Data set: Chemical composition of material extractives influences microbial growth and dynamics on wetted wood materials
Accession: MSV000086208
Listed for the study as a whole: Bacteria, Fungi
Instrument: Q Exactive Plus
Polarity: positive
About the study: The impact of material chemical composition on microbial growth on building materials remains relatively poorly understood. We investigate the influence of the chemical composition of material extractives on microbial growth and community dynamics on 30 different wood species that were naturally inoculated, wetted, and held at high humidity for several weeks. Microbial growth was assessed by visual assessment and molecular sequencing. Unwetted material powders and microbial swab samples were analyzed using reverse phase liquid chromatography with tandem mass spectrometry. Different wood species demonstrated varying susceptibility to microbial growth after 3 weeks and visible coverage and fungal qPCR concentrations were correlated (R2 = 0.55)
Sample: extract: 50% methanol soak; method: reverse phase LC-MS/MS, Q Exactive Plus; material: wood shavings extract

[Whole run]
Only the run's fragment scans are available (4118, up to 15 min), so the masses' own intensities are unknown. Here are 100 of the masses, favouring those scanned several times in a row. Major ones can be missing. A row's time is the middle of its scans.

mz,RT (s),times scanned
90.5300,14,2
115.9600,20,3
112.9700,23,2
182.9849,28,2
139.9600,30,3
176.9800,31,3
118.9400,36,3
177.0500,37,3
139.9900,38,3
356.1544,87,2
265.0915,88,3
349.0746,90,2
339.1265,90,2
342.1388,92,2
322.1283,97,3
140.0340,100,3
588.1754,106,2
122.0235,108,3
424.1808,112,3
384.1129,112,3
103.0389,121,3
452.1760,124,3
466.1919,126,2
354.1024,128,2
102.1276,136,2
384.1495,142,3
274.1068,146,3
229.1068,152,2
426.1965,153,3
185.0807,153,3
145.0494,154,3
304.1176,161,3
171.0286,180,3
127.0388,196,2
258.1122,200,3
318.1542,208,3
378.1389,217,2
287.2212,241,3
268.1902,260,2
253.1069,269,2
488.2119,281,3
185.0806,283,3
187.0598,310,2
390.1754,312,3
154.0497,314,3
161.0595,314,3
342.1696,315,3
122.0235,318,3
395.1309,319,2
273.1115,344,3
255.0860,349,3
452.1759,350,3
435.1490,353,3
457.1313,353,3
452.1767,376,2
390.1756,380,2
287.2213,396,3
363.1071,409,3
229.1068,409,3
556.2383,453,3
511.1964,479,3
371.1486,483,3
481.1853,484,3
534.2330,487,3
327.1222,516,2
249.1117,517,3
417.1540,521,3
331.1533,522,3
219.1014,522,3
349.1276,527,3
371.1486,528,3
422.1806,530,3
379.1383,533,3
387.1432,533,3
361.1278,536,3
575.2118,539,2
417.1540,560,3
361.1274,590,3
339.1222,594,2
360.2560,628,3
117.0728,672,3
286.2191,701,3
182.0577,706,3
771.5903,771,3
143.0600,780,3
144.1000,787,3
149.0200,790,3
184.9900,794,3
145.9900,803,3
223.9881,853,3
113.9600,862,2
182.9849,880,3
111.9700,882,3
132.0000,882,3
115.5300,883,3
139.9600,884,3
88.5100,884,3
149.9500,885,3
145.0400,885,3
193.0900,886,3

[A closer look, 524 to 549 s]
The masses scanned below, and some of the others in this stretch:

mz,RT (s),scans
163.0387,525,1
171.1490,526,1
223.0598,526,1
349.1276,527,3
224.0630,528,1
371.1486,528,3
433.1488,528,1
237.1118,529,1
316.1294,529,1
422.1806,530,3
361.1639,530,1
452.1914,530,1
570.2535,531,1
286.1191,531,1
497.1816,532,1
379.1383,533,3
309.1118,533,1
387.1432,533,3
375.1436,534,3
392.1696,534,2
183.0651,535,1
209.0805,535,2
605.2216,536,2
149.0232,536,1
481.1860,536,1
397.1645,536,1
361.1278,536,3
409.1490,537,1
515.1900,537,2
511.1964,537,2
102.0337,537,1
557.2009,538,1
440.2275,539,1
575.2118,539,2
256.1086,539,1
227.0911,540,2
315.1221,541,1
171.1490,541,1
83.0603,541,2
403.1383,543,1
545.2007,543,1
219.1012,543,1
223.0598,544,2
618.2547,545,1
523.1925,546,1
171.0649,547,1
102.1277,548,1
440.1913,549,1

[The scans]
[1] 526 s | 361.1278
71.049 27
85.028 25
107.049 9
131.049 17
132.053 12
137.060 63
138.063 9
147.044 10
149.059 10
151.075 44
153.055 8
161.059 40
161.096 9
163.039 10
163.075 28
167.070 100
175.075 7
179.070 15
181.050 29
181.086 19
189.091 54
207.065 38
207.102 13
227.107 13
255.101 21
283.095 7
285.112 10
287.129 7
Composition C19H21O7+; not identified further. Estimated probability 0.99.

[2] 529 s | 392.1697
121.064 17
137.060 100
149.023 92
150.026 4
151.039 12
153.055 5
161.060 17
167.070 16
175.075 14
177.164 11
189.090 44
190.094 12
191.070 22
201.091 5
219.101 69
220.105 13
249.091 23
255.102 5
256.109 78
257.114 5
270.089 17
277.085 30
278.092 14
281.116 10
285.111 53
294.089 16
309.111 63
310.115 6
C20H26NO7+; most likely C20H22O7 as [M+NH4]+. No structure assigned. Estimated probability 0.91.

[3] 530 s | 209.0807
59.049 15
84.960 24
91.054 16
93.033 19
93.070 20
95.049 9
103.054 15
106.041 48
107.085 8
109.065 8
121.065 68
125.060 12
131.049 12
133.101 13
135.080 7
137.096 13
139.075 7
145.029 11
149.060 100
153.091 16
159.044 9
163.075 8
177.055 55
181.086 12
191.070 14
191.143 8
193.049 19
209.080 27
Composition C11H13O4+; not identified further. Estimated probability 1.00.

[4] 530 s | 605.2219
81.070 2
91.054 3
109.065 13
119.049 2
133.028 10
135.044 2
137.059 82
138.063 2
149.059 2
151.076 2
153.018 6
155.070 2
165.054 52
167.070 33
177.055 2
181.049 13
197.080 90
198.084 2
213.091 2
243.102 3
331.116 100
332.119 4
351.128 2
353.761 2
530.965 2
C30H37O13+; most likely C30H36O13 as [M+H]+. No structure assigned. Estimated probability 0.88.

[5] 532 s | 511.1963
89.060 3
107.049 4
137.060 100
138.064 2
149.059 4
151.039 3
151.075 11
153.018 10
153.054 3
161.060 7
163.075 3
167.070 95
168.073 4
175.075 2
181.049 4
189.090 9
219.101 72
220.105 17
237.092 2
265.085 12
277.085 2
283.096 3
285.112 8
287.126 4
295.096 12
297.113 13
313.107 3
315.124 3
Best ion formula, uncertain: C28H31O9+. Estimated probability 0.69.

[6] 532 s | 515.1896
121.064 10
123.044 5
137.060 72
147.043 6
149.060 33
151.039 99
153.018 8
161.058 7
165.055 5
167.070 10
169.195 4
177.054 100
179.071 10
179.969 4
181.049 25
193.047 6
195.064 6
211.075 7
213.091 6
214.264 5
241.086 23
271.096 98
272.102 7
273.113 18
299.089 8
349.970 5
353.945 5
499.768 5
C27H31O10+; most likely C27H30O10 as [M+H]+. No structure assigned. Estimated probability 0.79.
Structure candidates for C27H30O10 [M+H]+, most likely first:
  COc1cc(C(CO)C(=O)c2ccc(OC(CO)C(O)c3ccc(O)c(OC)c3)c(OC)c2)ccc1O 34%
  other 66%

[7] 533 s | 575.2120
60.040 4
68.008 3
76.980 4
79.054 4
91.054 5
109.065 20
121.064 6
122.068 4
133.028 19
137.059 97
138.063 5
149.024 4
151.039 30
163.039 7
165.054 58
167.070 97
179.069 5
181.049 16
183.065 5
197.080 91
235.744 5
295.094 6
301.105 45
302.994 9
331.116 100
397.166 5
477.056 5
C29H35O12+; most likely C29H34O12 as [M+H]+. No structure assigned. Estimated probability 0.91.

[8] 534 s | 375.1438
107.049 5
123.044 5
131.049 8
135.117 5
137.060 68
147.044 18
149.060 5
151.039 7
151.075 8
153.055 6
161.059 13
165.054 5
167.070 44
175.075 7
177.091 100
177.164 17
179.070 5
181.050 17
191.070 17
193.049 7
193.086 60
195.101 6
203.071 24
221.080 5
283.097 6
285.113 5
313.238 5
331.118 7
Best ion formula, uncertain: C20H23O7+. Estimated probability 0.51.

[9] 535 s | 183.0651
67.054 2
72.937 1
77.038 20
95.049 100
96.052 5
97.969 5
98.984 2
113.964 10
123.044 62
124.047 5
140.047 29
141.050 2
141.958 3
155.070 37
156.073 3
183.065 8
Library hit: Syringaldehyde; C9H10O4; [M+H]+; COc1cc(C=O)cc(OC)c1O.

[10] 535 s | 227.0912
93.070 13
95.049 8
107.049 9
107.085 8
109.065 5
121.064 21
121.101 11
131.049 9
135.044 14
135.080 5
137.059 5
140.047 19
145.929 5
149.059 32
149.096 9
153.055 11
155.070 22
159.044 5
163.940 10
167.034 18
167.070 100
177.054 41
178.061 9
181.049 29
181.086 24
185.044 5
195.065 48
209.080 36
C11H15O5+; most likely C11H14O5 as [M+H]+. No structure assigned. Estimated probability 0.96.

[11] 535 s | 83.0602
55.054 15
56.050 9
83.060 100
Mass differences fit HCN to 56.050. C4H7N2+; most likely C4H6N2 as [M+H]+. No structure assigned.

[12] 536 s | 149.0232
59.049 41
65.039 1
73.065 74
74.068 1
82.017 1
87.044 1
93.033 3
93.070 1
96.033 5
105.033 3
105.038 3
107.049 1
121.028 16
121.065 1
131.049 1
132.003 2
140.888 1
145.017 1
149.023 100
Mass differences fit CO to 121.028. Best ion formula, uncertain: C8H5O3+. This scan alone may not settle the call.

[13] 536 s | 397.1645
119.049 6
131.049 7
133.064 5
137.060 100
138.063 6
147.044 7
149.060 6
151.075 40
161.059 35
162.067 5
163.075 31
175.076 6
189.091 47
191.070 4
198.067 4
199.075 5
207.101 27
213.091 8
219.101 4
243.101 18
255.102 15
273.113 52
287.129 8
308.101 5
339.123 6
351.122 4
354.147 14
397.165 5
Best ion formula, uncertain: C23H25O6+. Another ion of the same compound would help confirm this. Estimated probability 0.75.

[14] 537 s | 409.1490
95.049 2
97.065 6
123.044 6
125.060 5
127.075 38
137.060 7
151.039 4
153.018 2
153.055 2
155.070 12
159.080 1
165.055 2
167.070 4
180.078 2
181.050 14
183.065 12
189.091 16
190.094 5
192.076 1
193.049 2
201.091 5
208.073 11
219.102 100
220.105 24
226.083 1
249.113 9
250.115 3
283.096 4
C20H25O9+; most likely C20H24O9 as [M+H]+. No structure assigned. Estimated probability 0.84.

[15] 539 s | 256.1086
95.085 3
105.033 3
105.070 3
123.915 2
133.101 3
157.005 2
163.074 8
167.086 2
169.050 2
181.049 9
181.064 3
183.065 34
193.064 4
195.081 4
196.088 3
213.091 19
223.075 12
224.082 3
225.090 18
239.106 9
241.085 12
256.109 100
Low-mass fragments fit 167.086 C13H11+, 133.101 C10H13+, 105.070 C8H9+, 95.085 C7H11+. No confident formula. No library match.

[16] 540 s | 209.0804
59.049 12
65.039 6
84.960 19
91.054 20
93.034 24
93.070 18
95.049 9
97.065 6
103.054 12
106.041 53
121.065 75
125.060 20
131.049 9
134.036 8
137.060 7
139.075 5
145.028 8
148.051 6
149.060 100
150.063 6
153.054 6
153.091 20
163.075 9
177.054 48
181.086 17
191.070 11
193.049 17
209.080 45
Composition C11H13O4+; not identified further. Estimated probability 1.00.

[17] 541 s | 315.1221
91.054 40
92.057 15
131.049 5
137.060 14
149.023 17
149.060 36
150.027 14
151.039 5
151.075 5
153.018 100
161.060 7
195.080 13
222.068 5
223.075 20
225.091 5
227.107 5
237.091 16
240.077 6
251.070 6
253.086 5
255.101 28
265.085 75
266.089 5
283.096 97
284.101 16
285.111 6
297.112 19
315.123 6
C18H19O5+; most likely C18H18O5 as [M+H]+. No structure assigned. Estimated probability 0.85.

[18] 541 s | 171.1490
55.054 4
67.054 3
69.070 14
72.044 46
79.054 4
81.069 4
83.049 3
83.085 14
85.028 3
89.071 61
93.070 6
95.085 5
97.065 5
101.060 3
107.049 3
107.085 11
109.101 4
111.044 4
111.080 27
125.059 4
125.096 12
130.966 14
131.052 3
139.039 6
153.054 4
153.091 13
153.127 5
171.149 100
C9H19N2O+; most likely C9H18N2O as [M+H]+. No structure assigned. This scan alone may not settle the call. Estimated probability 0.92.
Structure candidates for C9H18N2O [M+H]+, most likely first:
  3-Cyclohexyl-1,1-dimethylurea, CN(C)C(=O)NC1CCCCC1 20%
  other 80%

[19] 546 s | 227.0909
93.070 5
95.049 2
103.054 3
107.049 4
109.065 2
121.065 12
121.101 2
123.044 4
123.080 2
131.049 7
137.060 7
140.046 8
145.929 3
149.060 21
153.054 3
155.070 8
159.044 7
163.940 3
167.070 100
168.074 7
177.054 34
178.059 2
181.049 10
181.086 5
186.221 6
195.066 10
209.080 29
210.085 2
C11H15O5+; most likely C11H14O5 as [M+H]+. No structure assigned. Estimated probability 0.97.

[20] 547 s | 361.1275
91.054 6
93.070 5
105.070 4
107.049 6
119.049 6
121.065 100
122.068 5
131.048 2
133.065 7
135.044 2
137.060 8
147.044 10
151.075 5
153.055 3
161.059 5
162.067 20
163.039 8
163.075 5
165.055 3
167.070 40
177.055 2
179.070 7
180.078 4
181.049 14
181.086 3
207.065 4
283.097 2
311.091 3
Composition C19H21O7+; not identified further. Estimated probability 1.00.

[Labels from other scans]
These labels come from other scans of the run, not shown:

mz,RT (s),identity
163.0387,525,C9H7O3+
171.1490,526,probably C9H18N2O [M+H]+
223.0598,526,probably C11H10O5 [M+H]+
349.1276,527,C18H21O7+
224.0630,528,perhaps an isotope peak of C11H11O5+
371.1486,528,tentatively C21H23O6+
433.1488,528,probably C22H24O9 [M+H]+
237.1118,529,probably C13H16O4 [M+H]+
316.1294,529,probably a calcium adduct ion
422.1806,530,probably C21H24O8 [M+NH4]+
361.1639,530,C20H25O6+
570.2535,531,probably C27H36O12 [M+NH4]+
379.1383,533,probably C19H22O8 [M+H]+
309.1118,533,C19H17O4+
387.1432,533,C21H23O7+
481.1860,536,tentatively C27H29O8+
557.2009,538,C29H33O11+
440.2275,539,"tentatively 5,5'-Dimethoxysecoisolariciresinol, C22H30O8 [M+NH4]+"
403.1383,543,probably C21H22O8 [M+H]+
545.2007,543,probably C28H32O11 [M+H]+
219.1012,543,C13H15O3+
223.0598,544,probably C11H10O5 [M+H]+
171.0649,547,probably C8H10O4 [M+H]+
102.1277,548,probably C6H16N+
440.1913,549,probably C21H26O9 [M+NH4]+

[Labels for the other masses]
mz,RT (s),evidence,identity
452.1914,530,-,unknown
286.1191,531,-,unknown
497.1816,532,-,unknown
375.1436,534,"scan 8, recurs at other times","tentatively C20H23O7+ (perhaps background, or a peak's tail)"
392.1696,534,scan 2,probably C20H22O7 [M+NH4]+
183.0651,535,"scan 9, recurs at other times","putatively Syringaldehyde, C9H10O4 [M+H]+ (perhaps background, or a peak's tail)"
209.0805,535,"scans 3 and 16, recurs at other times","C11H13O4+ (perhaps background, or a peak's tail)"
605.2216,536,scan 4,probably C30H36O13 [M+H]+
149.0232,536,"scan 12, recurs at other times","tentatively C8H5O3+ (perhaps background, or a peak's tail)"
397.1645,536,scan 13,tentatively C23H25O6+
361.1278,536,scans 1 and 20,C19H21O7+
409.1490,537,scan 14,probably C20H24O9 [M+H]+
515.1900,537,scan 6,probably C27H30O10 [M+H]+
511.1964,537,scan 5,tentatively C28H31O9+
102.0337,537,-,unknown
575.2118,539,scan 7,probably C29H34O12 [M+H]+
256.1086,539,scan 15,unknown
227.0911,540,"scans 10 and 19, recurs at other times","probably C11H14O5 [M+H]+ (perhaps background, or a peak's tail)"
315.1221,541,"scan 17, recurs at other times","probably C18H18O5 [M+H]+ (perhaps background, or a peak's tail)"
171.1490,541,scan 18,probably C9H18N2O [M+H]+
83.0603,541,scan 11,probably C4H6N2 [M+H]+
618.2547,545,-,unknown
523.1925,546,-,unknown